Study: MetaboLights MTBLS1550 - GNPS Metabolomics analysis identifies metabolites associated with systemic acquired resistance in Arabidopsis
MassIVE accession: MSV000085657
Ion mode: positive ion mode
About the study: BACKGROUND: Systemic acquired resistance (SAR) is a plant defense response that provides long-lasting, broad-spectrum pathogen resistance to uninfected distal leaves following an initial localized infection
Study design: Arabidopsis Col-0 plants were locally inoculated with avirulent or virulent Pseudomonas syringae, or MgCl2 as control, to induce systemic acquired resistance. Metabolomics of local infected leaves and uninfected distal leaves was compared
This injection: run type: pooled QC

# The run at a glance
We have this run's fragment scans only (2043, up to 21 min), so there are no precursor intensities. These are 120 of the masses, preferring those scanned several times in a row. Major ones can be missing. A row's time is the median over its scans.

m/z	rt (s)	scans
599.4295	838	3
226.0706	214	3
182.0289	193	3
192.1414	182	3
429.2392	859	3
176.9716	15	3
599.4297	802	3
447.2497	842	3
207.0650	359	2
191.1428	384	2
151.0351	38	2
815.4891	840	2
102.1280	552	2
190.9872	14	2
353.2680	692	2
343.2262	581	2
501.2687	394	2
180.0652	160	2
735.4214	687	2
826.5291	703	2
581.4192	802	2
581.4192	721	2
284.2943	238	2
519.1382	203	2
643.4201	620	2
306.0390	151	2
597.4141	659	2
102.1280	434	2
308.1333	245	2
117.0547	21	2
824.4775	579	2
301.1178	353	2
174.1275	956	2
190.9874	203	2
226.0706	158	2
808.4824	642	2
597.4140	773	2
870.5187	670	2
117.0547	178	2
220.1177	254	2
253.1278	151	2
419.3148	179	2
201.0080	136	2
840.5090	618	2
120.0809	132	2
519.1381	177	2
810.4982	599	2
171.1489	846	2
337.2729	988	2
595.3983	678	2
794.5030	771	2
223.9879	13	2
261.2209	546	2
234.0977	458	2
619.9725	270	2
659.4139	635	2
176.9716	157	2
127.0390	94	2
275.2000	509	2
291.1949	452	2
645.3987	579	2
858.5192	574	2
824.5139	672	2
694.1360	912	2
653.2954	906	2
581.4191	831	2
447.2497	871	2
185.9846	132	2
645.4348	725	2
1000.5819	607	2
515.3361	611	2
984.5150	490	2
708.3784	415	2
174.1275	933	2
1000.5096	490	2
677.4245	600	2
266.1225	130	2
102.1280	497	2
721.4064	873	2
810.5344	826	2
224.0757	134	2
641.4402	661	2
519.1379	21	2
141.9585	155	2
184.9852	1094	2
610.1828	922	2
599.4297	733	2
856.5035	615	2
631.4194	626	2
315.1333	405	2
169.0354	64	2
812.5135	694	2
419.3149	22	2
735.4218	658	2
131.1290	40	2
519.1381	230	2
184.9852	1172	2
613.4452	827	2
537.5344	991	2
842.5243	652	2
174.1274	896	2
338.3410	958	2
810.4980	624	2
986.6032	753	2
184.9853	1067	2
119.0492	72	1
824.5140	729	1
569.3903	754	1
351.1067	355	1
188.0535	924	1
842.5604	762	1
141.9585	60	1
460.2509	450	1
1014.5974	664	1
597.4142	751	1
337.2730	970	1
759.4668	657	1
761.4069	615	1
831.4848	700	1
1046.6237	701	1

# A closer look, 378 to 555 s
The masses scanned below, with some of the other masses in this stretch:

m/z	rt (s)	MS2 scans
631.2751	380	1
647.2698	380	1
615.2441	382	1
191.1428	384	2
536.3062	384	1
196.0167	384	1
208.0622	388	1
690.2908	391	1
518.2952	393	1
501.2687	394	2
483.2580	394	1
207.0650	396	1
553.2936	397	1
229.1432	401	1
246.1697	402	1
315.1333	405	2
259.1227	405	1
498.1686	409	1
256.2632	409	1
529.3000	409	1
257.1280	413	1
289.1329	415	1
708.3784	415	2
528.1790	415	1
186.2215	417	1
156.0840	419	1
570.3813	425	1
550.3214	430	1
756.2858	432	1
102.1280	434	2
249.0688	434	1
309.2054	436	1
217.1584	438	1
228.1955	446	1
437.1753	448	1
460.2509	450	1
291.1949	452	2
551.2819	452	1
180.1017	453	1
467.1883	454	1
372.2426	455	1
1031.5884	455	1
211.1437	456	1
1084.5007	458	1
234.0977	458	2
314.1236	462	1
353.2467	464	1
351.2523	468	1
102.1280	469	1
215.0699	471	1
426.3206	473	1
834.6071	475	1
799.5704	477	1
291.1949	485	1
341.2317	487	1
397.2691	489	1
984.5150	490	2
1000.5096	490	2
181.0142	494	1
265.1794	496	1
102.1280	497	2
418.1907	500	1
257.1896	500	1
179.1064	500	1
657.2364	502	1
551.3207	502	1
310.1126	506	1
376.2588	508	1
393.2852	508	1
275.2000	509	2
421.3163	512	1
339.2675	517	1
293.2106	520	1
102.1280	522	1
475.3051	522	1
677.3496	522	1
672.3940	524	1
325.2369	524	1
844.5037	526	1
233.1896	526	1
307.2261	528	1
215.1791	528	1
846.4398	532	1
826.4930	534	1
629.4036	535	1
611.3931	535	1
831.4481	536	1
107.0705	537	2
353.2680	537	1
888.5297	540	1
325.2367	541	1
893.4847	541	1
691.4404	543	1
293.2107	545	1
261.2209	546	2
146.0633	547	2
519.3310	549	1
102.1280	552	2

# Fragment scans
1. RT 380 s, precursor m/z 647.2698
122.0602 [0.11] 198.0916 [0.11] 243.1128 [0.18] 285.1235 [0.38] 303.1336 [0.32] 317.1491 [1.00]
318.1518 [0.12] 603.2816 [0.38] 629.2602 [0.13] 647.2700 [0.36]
Ion formula probably C34H39N4O9+. Confidence 0.51.
Assigned peaks:
- 647.2700: C34H39N4O9+ precursor
- 629.2602: C34H37N4O8+ loss of H2O
- 603.2816: C33H39N4O7+ loss of CO2
- 317.1491: C17H21N2O4+
- 303.1336: C16H19N2O4+
- 285.1235: C16H17N2O3+
- 243.1128: C14H15N2O2+
- 198.0916: C13H12NO+
- 122.0602: C7H8NO+

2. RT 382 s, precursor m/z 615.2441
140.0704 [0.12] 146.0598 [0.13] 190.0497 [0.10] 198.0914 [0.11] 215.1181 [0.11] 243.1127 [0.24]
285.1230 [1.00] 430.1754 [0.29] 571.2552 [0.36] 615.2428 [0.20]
Ion formula probably C33H35N4O8+. Confidence 0.51.
Assigned peaks:
- 615.2428: C33H35N4O8+ precursor
- 571.2552: C32H35N4O6+ loss of CO2
- 430.1754: C25H24N3O4+ loss of C8H11NO4
- 285.1230: C16H17N2O3+
- 243.1127: C14H15N2O2+
- 215.1181: C13H15N2O+
- 198.0914: C13H12NO+
- 190.0497: C10H8NO3+
- 146.0598: C9H8NO+
- 140.0704: C7H10NO2+

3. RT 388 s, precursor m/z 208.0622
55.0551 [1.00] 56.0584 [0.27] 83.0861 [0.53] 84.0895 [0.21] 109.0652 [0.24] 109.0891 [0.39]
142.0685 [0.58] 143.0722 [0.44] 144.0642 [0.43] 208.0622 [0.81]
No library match. Formula: undetermined. By mass alone: 109.0652 C7H9O+.

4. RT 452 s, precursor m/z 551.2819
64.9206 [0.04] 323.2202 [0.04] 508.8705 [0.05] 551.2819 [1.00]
Ion formula probably C27H44NaO10+. This ion alone may not settle the call.

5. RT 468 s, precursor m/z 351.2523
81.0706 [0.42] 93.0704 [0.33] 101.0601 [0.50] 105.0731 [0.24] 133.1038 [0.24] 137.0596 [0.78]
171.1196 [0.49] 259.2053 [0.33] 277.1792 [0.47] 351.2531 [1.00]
Tentatively the lipid MG 18:4 (C21H34O4, [M+H]+). Confidence 0.51.
Assigned peaks:
- 351.2531: C21H35O4+ precursor
- 259.2053: C18H27O+ loss of C3H8O3
- 137.0596: C8H9O2+
- 101.0601: C5H9O2+
- 93.0704: C7H9+
- 81.0706: C6H9+

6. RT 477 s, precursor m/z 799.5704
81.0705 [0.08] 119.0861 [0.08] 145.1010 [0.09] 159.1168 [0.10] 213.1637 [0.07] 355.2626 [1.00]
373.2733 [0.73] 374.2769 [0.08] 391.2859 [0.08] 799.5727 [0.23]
Ion formula C48H79O9+; adduct and structure open. This ion alone may not settle the call. Confidence 0.96.
Assigned peaks:
- 799.5727: C48H79O9+ precursor
- 391.2859: C24H39O4+
- 373.2733: C24H37O3+
- 355.2626: C24H35O2+
- 213.1637: C16H21+
- 159.1168: C12H15+
- 145.1010: C11H13+
- 119.0861: C9H11+
- 81.0705: C6H9+

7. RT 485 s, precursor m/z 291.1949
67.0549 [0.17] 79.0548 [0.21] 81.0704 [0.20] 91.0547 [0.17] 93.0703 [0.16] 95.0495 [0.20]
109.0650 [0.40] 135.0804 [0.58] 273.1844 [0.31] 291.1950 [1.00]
Ion formula C18H27O3+; adduct and structure open. Confidence 1.00.
Assigned peaks:
- 291.1950: C18H27O3+ precursor
- 135.0804: C9H11O+ loss of C9H16O2
- 109.0650: C7H9O+ loss of C11H18O2
- 95.0495: C6H7O+ loss of C12H20O2
- 93.0703: C7H9+ loss of C11H18O3
- 91.0547: C7H7+
- 81.0704: C6H9+
- 79.0548: C6H7+
- 67.0549: C5H7+

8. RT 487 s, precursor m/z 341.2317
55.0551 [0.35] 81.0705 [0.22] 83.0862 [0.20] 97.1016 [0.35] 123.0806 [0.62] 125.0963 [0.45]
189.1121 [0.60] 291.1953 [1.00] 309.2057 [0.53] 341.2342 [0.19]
Ion formula C19H33O5+; adduct and structure open. Confidence 0.99.
Assigned peaks:
- 341.2342: C19H33O5+ precursor
- 309.2057: C18H29O4+ loss of CH4O
- 291.1953: C18H27O3+
- 189.1121: C9H17O4+ loss of C10H16O
- 125.0963: C8H13O+
- 123.0806: C8H11O+
- 97.1016: C7H13+
- 83.0862: C6H11+
- 81.0705: C6H9+
- 55.0551: C4H7+

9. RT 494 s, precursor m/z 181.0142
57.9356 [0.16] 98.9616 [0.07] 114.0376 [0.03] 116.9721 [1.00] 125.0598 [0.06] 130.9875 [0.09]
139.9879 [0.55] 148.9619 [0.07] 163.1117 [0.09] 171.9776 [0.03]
Likely inorganic or metal-containing ion. Confidence 0.80.

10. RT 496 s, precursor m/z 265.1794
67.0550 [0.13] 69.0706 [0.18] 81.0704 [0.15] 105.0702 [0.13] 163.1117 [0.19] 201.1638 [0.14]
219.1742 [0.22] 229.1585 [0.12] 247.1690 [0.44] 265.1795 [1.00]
Ion formula C16H25O3+; adduct and structure open. Confidence 0.99.
Assigned peaks:
- 265.1795: C16H25O3+ precursor
- 247.1690: C16H23O2+ loss of H2O
- 229.1585: C16H21O+ loss of 2 H2O
- 219.1742: C15H23O+ loss of CH2O2
- 201.1638: C15H21+ loss of CH2O2 + H2O
- 163.1117: C11H15O+ loss of C5H10O2
- 105.0702: C8H9+ loss of C8H16O3
- 81.0704: C6H9+ loss of C10H16O3
- 69.0706: C5H9+ loss of C11H16O3
- 67.0550: C5H7+ loss of C11H18O3

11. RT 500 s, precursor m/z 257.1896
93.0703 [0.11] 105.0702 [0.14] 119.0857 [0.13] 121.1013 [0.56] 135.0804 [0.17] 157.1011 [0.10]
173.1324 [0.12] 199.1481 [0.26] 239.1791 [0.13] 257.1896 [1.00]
Ion formula C18H25O+; adduct and structure open. Confidence 1.00. Likely class: Prenol lipids.
Assigned peaks:
- 257.1896: C18H25O+ precursor
- 239.1791: C18H23+ loss of H2O
- 199.1481: C15H19+ loss of C3H6O
- 173.1324: C13H17+ loss of C5H8O
- 157.1011: C12H13+ loss of C6H12O
- 135.0804: C9H11O+ loss of C9H14
- 121.1013: C9H13+ loss of C9H12O
- 119.0857: C9H11+ loss of C9H14O
- 105.0702: C8H9+ loss of C10H16O
- 93.0703: C7H9+ loss of C11H16O

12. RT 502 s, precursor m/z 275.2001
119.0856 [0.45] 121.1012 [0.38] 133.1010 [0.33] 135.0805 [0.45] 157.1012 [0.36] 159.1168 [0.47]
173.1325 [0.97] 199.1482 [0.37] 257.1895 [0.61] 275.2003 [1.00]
Ion formula C18H27O2+; adduct and structure open. Confidence 1.00.
Assigned peaks:
- 275.2003: C18H27O2+ precursor
- 199.1482: C15H19+ loss of C3H8O2
- 173.1325: C13H17+ loss of C5H10O2
- 159.1168: C12H15+ loss of C6H12O2
- 157.1012: C12H13+ loss of C6H14O2
- 135.0805: C9H11O+ loss of C9H16O
- 133.1010: C10H13+ loss of C8H14O2
- 121.1012: C9H13+ loss of C9H14O2
- 119.0856: C9H11+ loss of C9H16O2

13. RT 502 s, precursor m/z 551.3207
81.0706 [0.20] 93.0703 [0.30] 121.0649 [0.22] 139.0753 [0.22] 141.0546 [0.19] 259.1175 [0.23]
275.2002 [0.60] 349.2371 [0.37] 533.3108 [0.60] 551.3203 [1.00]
Ion formula probably C30H47O9+. Confidence 0.70.
Assigned peaks:
- 551.3203: C30H47O9+ precursor
- 533.3108: C30H45O8+ loss of H2O
- 349.2371: C21H33O4+
- 275.2002: C18H27O2+
- 259.1175: C12H19O6+
- 141.0546: C7H9O3+
- 139.0753: C8H11O2+
- 121.0649: C8H9O+
- 93.0703: C7H9+
- 81.0706: C6H9+

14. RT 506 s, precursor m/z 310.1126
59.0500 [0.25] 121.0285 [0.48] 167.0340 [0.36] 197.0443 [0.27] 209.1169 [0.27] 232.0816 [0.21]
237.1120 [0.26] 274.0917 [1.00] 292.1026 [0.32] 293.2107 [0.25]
[M+H]+ of C11H19NO9; probably N-acetylneuraminate, CC(=O)NC1C(O)CC(O)(C(=O)O)OC1C(O)C(O)CO or a near isomer. Confidence 0.71.
Ranked candidates for C11H19NO9 [M+H]+:
- N-acetylneuraminate, CC(=O)NC1C(O)CC(O)(C(=O)O)OC1C(O)C(O)CO: 0.29
- Aceneuramic acid, CC(=O)NC(C(O)CC(=O)C(=O)O)C(O)C(O)C(O)CO: 0.08
- CC(=O)NC(C(O)C(O)CO)C1OC(O)(C(=O)O)CC1O: 0.04
- CC(=O)NC1C(O)CC2(OC1C(O)C(O)CO)OC2(O)O: 0.03
- other: 0.56
Assigned peaks:
- 292.1026: C11H18NO8+ loss of H2O
- 274.0917: C11H16NO7+ loss of 2 H2O
- 232.0816: C9H14NO6+ loss of C2H6O3
- 197.0443: C9H9O5+
- 167.0340: C8H7O4+
- 121.0285: C7H5O2+
- 59.0500: C3H7O+

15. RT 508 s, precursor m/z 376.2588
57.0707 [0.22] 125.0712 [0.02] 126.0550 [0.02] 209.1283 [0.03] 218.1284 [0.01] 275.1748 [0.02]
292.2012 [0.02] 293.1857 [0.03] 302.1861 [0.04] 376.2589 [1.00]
[M+H]+ of C21H33N3O3, probably CC(C)(C)C(=O)Nc1cc(NC(=O)C(C)(C)C)cc(NC(=O)C(C)(C)C)c1. Confidence 0.75.
Ranked candidates for C21H33N3O3 [M+H]+:
- CC(C)(C)C(=O)Nc1cc(NC(=O)C(C)(C)C)cc(NC(=O)C(C)(C)C)c1: 0.75
- other: 0.25
Assigned peaks:
- 376.2589: C21H34N3O3+ precursor
- 302.1861: C17H24N3O2+ loss of C4H10O
- 293.1857: C16H25N2O3+ loss of C5H9N
- 218.1284: C12H16N3O+ loss of C9H18O2
- 209.1283: C11H17N2O2+ loss of C10H17NO
- 126.0550: C6H8NO2+
- 125.0712: C6H9N2O+
- 57.0707: C4H9+

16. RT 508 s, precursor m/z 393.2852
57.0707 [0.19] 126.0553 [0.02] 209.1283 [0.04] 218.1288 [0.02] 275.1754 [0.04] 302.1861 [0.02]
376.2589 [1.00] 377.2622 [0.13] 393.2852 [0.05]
Appears at about the same time as scan 15, and the two masses fit one molecule, C21H33N3O3, as [M+H]+ there and [M+NH4]+ here. That would make the ion C21H37N4O3+.
Assigned peaks:
- 393.2852: C21H37N4O3+ precursor
- 376.2589: C21H34N3O3+ loss of NH3
- 209.1283: C11H17N2O2+ loss of C10H20N2O
- 57.0707: C4H9+

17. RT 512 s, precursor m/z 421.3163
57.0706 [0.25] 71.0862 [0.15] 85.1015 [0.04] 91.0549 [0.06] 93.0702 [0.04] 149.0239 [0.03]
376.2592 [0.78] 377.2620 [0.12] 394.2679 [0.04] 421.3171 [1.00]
Ion formula probably C23H41N4O3+. Confidence 0.51.
Assigned peaks:
- 421.3171: C23H41N4O3+ precursor
- 376.2592: C21H34N3O3+ loss of C2H7N
- 149.0239: C8H5O3+
- 93.0702: C7H9+
- 91.0549: C7H7+
- 85.1015: C6H13+
- 71.0862: C5H11+
- 57.0706: C4H9+

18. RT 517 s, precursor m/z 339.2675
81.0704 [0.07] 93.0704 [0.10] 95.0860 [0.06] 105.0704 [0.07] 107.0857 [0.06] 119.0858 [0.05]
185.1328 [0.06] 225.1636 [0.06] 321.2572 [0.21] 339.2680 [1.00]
Ion formula C24H35O+; adduct and structure open. Confidence 1.00.
Assigned peaks:
- 339.2680: C24H35O+ precursor
- 321.2572: C24H33+ loss of H2O
- 225.1636: C17H21+ loss of C7H14O
- 185.1328: C14H17+ loss of C10H18O
- 119.0858: C9H11+
- 107.0857: C8H11+
- 105.0704: C8H9+
- 95.0860: C7H11+
- 93.0704: C7H9+
- 81.0704: C6H9+

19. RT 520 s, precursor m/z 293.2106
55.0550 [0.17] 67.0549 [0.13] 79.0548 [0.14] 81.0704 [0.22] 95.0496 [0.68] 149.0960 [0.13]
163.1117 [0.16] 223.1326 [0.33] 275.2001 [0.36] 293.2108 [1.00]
Ion formula C18H29O3+; adduct and structure open. Confidence 1.00.
Assigned peaks:
- 293.2108: C18H29O3+ precursor
- 275.2001: C18H27O2+ loss of H2O
- 223.1326: C13H19O3+ loss of C5H10
- 163.1117: C11H15O+ loss of C7H14O2
- 149.0960: C10H13O+ loss of C8H16O2
- 95.0496: C6H7O+ loss of C12H22O2
- 81.0704: C6H9+
- 79.0548: C6H7+
- 67.0549: C5H7+
- 55.0550: C4H7+

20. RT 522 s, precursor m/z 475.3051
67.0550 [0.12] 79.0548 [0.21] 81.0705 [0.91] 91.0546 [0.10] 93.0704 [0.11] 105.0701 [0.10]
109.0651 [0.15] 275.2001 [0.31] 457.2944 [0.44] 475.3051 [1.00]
Ion formula C28H43O6+; adduct and structure open. Confidence 0.92.
Assigned peaks:
- 475.3051: C28H43O6+ precursor
- 457.2944: C28H41O5+ loss of H2O
- 275.2001: C18H27O2+
- 109.0651: C7H9O+
- 105.0701: C8H9+
- 93.0704: C7H9+
- 91.0546: C7H7+
- 81.0705: C6H9+
- 79.0548: C6H7+
- 67.0550: C5H7+

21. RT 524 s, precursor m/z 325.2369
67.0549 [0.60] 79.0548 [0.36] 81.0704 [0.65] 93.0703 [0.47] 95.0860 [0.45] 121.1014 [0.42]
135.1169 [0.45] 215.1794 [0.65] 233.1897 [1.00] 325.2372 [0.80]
Ion formula C19H33O4+; adduct and structure open. Confidence 1.00.
Assigned peaks:
- 325.2372: C19H33O4+ precursor
- 233.1897: C16H25O+ loss of C3H8O3
- 215.1794: C16H23+
- 135.1169: C10H15+ loss of C9H18O4
- 121.1014: C9H13+
- 95.0860: C7H11+
- 93.0703: C7H9+
- 81.0704: C6H9+
- 79.0548: C6H7+
- 67.0549: C5H7+

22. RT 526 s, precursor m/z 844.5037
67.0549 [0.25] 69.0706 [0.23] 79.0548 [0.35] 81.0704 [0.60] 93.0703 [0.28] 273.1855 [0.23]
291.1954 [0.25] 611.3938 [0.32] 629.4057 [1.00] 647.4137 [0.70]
Likely formula C43H70O15 ([M+NH4]+, ion C43H74NO15+). Confidence 0.77.
Assigned peaks:
- 291.1954: C18H27O3+
- 273.1855: C18H25O2+
- 93.0703: C7H9+
- 81.0704: C6H9+
- 79.0548: C6H7+
- 69.0706: C5H9+
- 67.0549: C5H7+

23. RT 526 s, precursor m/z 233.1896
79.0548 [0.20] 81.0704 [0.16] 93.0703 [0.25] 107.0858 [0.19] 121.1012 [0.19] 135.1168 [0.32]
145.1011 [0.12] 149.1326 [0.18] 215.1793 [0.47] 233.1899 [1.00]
Ion formula C16H25O+; adduct and structure open. Confidence 1.00.
Assigned peaks:
- 233.1899: C16H25O+ precursor
- 215.1793: C16H23+ loss of H2O
- 149.1326: C11H17+ loss of C5H8O
- 145.1011: C11H13+ loss of C5H12O
- 135.1168: C10H15+ loss of C6H10O
- 121.1012: C9H13+ loss of C7H12O
- 107.0858: C8H11+ loss of C8H14O
- 93.0703: C7H9+ loss of C9H16O
- 81.0704: C6H9+ loss of C10H16O
- 79.0548: C6H7+ loss of C10H18O

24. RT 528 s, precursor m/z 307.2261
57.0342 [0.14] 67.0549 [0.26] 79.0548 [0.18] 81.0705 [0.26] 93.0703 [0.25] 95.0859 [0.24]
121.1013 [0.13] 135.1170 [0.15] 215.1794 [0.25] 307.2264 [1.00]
Ion formula C19H31O3+; adduct and structure open. Confidence 1.00.
Assigned peaks:
- 307.2264: C19H31O3+ precursor
- 215.1794: C16H23+ loss of C3H8O3
- 135.1170: C10H15+ loss of C9H16O3
- 121.1013: C9H13+ loss of C10H18O3
- 95.0859: C7H11+
- 93.0703: C7H9+
- 81.0705: C6H9+
- 79.0548: C6H7+
- 67.0549: C5H7+
- 57.0342: C3H5O+

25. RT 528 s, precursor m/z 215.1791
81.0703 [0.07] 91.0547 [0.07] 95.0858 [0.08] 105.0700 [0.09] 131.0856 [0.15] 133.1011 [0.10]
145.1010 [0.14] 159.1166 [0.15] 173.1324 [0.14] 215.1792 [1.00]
Ion formula C16H23+; adduct and structure open. Confidence 1.00.
Assigned peaks:
- 215.1792: C16H23+ precursor
- 173.1324: C13H17+ loss of C3H6
- 159.1166: C12H15+ loss of C4H8
- 145.1010: C11H13+ loss of C5H10
- 133.1011: C10H13+ loss of C6H10
- 131.0856: C10H11+ loss of C6H12
- 105.0700: C8H9+ loss of C8H14
- 95.0858: C7H11+ loss of C9H12
- 91.0547: C7H7+ loss of C9H16
- 81.0703: C6H9+ loss of C10H14

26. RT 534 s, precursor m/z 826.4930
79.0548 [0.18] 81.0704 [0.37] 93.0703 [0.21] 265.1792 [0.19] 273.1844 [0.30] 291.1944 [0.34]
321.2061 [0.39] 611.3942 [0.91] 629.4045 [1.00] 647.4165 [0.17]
Likely formula C43H68O14 ([M+NH4]+, ion C43H72NO14+). Confidence 0.91.
Assigned peaks:
- 647.4165: C37H59O9+ loss of C6H13NO5
- 629.4045: C37H57O8+ loss of C6H15NO6
- 321.2061: C19H29O4+
- 273.1844: C18H25O2+
- 93.0703: C7H9+
- 81.0704: C6H9+
- 79.0548: C6H7+

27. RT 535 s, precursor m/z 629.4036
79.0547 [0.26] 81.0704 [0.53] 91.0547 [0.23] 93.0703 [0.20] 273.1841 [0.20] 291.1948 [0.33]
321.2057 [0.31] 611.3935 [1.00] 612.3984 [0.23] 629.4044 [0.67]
Ion formula probably C37H57O8+. Confidence 0.78.
Assigned peaks:
- 629.4044: C37H57O8+ precursor
- 611.3935: C37H55O7+ loss of H2O
- 321.2057: C19H29O4+
- 93.0703: C7H9+
- 91.0547: C7H7+
- 81.0704: C6H9+
- 79.0547: C6H7+

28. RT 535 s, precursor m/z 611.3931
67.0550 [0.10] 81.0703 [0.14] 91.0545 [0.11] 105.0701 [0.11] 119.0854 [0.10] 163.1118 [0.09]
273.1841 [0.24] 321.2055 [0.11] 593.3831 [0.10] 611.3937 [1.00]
Ion formula probably C37H55O7+. Confidence 0.54.
Assigned peaks:
- 611.3937: C37H55O7+ precursor
- 593.3831: C37H53O6+ loss of H2O
- 321.2055: C19H29O4+
- 163.1118: C11H15O+
- 119.0854: C9H11+
- 105.0701: C8H9+
- 91.0545: C7H7+
- 81.0703: C6H9+
- 67.0550: C5H7+

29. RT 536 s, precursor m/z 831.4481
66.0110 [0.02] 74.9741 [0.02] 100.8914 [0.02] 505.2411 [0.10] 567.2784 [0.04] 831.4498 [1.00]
Elutes with scan 26, and together they fit one molecule, C43H68O14, as [M+NH4]+ there and [M+Na]+ here. That would make the ion C43H68NaO14+.
Ranked candidates for C43H68O14 [M+Na]+:
- Spinasaponin A Methyl Ester, COC(=O)C1OC(OC2CCC3(C)C(CCC4(C)C3CC=C3C5CC(C)(C)CCC5(C(=O)O)CCC34C)C2(C)C)C(O)C(OC2OC(CO)C(O)C(O)C2O)C1O: 0.06
- Chikusetsusaponin-IVa methyl ester, COC(=O)C1OC(OC2CCC3(C)C(CCC4(C)C3CC=C3C5CC(C)(C)CCC5(C(=O)OC5OC(CO)C(O)C(O)C5O)CCC34C)C2(C)C)C(O)C(O)C1O: 0.04
- CC(=O)OC1C(OC2CCC3(C)C(CCC4(C)C3CC=C3C5C(C(=O)OC6OC(CO)C(O)C(O)C6O)(CCC(C)C5(C)O)CCC34C)C2(C)C)OCC(O)C1O: 0.04
- other: 0.86
Assigned peaks:
- 831.4498: C43H68NaO14+ precursor
- 567.2784: C27H44NaO11+
- 505.2411: C25H38NaO9+
- 66.0110: C4H2O+•

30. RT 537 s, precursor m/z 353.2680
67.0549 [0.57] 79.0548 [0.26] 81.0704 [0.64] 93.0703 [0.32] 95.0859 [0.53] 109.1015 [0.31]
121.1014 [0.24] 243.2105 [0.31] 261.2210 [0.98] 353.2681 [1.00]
Ion formula C21H37O4+; adduct and structure open. Confidence 1.00.
Assigned peaks:
- 353.2681: C21H37O4+ precursor
- 261.2210: C18H29O+ loss of C3H8O3
- 243.2105: C18H27+
- 121.1014: C9H13+
- 109.1015: C8H13+
- 95.0859: C7H11+
- 93.0703: C7H9+
- 81.0704: C6H9+
- 79.0548: C6H7+
- 67.0549: C5H7+

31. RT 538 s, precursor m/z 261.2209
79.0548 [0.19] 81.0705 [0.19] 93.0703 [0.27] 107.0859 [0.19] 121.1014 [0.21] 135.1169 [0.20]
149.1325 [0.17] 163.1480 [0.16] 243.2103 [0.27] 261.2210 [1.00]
Ion formula C18H29O+; adduct and structure open. Confidence 1.00.
Assigned peaks:
- 261.2210: C18H29O+ precursor
- 243.2103: C18H27+ loss of H2O
- 163.1480: C12H19+ loss of C6H10O
- 149.1325: C11H17+ loss of C7H12O
- 135.1169: C10H15+ loss of C8H14O
- 121.1014: C9H13+ loss of C9H16O
- 107.0859: C8H11+ loss of C10H18O
- 93.0703: C7H9+ loss of C11H20O
- 81.0705: C6H9+ loss of C12H20O
- 79.0548: C6H7+ loss of C12H22O

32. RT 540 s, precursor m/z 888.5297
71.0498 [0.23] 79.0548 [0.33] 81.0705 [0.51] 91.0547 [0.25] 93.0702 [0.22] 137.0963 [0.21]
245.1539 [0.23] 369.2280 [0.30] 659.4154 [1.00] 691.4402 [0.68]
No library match. Formula: undetermined. By mass alone: 137.0963 C9H13O+, 93.0702 C7H9+, 91.0547 C7H7+, 81.0705 C6H9+, 79.0548 C6H7+, 71.0498 C4H7O+.

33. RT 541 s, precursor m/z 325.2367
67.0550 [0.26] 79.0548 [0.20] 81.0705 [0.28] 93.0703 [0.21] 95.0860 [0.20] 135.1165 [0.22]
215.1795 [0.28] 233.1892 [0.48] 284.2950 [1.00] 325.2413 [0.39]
Ion formula C19H33O4+; adduct and structure open. Confidence 0.99.
Assigned peaks:
- 325.2413: C19H33O4+ precursor
- 215.1795: C16H23+
- 135.1165: C10H15+ loss of C9H18O4
- 95.0860: C7H11+
- 93.0703: C7H9+
- 81.0705: C6H9+
- 79.0548: C6H7+
- 67.0550: C5H7+

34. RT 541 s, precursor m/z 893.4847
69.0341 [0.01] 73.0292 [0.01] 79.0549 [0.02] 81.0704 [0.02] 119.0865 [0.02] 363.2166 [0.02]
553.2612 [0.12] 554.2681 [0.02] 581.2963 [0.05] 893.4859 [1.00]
Ion formula probably C45H74NaO16+. Confidence 0.65.
Assigned peaks:
- 893.4859: C45H74NaO16+ precursor
- 553.2612: C26H42NaO11+
- 363.2166: C21H31O5+
- 119.0865: C9H11+
- 81.0704: C6H9+
- 79.0549: C6H7+
- 73.0292: C3H5O2+
- 69.0341: C4H5O+

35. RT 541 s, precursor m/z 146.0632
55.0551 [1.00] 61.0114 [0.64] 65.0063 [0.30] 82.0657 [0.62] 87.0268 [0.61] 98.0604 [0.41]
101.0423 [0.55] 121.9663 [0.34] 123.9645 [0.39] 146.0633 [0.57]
[M+H]+ of C6H11NOS; best candidate, uncertain: 5-methylsulfinylpentyl nitrile, C[S+]([O-])CCCCC#N. Confidence 0.54.
Ranked candidates for C6H11NOS [M+H]+:
- 5-methylsulfinylpentyl nitrile, C[S+]([O-])CCCCC#N: 0.54
- other: 0.46
Assigned peaks:
- 146.0633: C6H12NOS+ precursor
- 101.0423: C5H9S+ loss of CH3NO
- 98.0604: C5H8NO+ loss of CH4S
- 87.0268: C4H7S+ loss of C2H5NO
- 82.0657: C5H8N+ loss of CH4OS
- 65.0063: CH5OS+ loss of C5H7N
- 61.0114: C2H5S+ loss of C4H7NO
- 55.0551: C4H7+ loss of C2H5NOS

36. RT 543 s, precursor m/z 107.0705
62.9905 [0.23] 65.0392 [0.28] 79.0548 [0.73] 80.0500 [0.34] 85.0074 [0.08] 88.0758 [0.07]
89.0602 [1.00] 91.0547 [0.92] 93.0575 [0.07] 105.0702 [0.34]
[M+H]+ of C4H10O3, probably Diethylene glycol, OCCOCCO.

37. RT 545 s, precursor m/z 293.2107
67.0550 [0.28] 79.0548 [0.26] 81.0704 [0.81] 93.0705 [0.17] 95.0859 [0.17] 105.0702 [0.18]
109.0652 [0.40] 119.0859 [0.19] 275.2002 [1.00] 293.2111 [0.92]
Ion formula C18H29O3+; adduct and structure open. Confidence 1.00.
Assigned peaks:
- 293.2111: C18H29O3+ precursor
- 275.2002: C18H27O2+ loss of H2O
- 119.0859: C9H11+ loss of C9H18O3
- 109.0652: C7H9O+ loss of C11H20O2
- 105.0702: C8H9+ loss of C10H20O3
- 95.0859: C7H11+ loss of C11H18O3
- 93.0705: C7H9+
- 81.0704: C6H9+
- 79.0548: C6H7+
- 67.0550: C5H7+

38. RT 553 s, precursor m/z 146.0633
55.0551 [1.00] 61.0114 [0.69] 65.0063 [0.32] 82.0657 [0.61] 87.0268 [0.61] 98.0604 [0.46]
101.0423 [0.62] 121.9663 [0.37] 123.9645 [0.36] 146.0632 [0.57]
[M+H]+ of C6H11NOS; best candidate, uncertain: 5-methylsulfinylpentyl nitrile, C[S+]([O-])CCCCC#N. Confidence 0.64.
Ranked candidates for C6H11NOS [M+H]+:
- 5-methylsulfinylpentyl nitrile, C[S+]([O-])CCCCC#N: 0.64
- other: 0.36
Assigned peaks:
- 146.0632: C6H12NOS+ precursor
- 101.0423: C5H9S+ loss of CH3NO
- 98.0604: C5H8NO+ loss of CH4S
- 87.0268: C4H7S+ loss of C2H5NO
- 82.0657: C5H8N+ loss of CH4OS
- 65.0063: CH5OS+ loss of C5H7N
- 61.0114: C2H5S+ loss of C4H7NO
- 55.0551: C4H7+ loss of C2H5NOS

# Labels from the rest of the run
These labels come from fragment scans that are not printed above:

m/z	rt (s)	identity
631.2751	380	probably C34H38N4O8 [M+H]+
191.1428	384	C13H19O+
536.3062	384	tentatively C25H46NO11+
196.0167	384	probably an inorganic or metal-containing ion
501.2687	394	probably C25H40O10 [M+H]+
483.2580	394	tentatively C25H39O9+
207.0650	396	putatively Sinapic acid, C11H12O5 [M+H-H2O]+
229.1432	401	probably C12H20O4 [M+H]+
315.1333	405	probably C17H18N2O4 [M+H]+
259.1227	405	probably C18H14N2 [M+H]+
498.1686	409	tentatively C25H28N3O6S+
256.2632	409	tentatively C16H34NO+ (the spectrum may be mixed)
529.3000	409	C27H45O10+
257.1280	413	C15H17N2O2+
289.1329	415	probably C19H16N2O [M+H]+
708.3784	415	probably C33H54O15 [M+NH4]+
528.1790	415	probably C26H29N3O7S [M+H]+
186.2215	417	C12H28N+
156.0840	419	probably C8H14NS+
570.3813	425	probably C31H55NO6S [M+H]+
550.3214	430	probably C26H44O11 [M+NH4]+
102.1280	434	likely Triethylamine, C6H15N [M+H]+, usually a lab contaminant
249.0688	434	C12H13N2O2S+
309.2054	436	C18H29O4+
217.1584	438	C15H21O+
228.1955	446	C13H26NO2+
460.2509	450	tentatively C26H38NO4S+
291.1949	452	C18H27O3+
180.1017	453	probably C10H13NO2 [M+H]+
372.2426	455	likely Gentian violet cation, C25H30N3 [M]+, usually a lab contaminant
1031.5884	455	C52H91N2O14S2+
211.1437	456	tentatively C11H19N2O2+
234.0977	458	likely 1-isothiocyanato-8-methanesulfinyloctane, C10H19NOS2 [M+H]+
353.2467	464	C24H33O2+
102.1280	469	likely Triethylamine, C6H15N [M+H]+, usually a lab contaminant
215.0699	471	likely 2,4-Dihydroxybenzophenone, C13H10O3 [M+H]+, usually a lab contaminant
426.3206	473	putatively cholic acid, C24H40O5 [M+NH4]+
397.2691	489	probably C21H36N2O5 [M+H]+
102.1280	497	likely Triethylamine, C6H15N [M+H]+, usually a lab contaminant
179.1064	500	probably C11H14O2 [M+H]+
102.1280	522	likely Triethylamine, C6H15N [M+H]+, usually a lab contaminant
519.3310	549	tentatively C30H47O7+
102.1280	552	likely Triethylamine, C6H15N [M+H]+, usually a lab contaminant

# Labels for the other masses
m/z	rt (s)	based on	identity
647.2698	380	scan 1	tentatively C34H39N4O9+
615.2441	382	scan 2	tentatively C33H35N4O8+
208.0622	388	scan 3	unknown
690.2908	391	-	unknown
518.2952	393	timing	probably [M+NH4]+ of the molecule that gives 501.2687 (C25H40O10)
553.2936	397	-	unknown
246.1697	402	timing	probably [M+NH4]+ of the molecule that gives 229.1432 (C12H20O4)
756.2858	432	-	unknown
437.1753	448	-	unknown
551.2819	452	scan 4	tentatively C27H44NaO10+
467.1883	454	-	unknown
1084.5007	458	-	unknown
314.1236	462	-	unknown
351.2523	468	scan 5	tentatively MG 18:4, C21H34O4 [M+H]+
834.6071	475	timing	probably [2M+NH4]+ of the molecule that gives 426.3206 (putatively cholic acid)
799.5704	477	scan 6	probably C48H79O9+
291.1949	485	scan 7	C18H27O3+
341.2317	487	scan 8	C19H33O5+
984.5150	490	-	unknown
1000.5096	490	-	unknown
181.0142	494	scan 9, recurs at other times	probably an inorganic or metal-containing ion (perhaps background, or a peak's tail)
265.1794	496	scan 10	C16H25O3+
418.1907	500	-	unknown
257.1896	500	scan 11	C18H25O+
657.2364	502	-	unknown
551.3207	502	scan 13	tentatively C30H47O9+
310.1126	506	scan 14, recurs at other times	likely N-acetylneuraminate or an isomer, C11H19NO9 [M+H]+ (perhaps background, or a peak's tail)
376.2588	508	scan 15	likely CC(C)(C)C(=O)Nc1cc(NC(=O)C(C)(C)C)cc(NC(=O)C(C)(C)C)c1, C21H33N3O3 [M+H]+, usually a lab contaminant
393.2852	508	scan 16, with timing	probably [M+NH4]+ of the molecule that gives 376.2588 (C21H33N3O3), usually a lab contaminant
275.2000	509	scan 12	C18H27O2+
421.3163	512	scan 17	tentatively C23H41N4O3+
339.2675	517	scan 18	C24H35O+
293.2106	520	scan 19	C18H29O3+
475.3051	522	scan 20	C28H43O6+
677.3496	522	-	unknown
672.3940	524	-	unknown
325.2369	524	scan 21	C19H33O4+
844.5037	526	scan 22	probably C43H70O15 [M+NH4]+
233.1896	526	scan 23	C16H25O+
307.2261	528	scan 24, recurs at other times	C19H31O3+ (perhaps background, or a peak's tail)
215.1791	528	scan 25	C16H23+
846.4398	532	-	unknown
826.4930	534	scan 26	probably C43H68O14 [M+NH4]+
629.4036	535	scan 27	tentatively C37H57O8+
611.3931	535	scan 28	tentatively C37H55O7+
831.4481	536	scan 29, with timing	probably [M+Na]+ of the molecule that gives 826.4930 (C43H68O14)
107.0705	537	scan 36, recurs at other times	likely Diethylene glycol, C4H10O3 [M+H]+, usually a lab contaminant (perhaps background, or a peak's tail)
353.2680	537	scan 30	C21H37O4+
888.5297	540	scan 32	unknown
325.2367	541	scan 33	C19H33O4+
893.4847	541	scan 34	tentatively C45H74NaO16+
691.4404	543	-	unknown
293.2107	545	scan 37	C18H29O3+
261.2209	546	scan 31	C18H29O+
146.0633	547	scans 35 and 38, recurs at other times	tentatively 5-methylsulfinylpentyl nitrile, C6H11NOS [M+H]+ (perhaps background, or a peak's tail)

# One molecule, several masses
- At 394 s, 2 masses probably come from one molecule, C25H40O10: 501.2687 [M+H]+ and 518.2952 [M+NH4]+.
- At 401 s, 2 masses probably come from one molecule, C12H20O4: 229.1432 [M+H]+ and 246.1697 [M+NH4]+.
- At 473 s, 2 masses probably come from one molecule, putatively cholic acid (C24H40O5): 426.3206 [M+NH4]+ and 834.6071 [2M+NH4]+.
- At 508 s, 2 masses probably come from one molecule, likely CC(C)(C)C(=O)Nc1cc(NC(=O)C(C)(C)C)cc(NC(=O)C(C)(C)C)c1 (C21H33N3O3), usually a lab contaminant: 376.2588 [M+H]+ and 393.2852 [M+NH4]+.
- At 534 s, 2 masses probably come from one molecule, C43H68O14: 826.4930 [M+NH4]+ and 831.4481 [M+Na]+.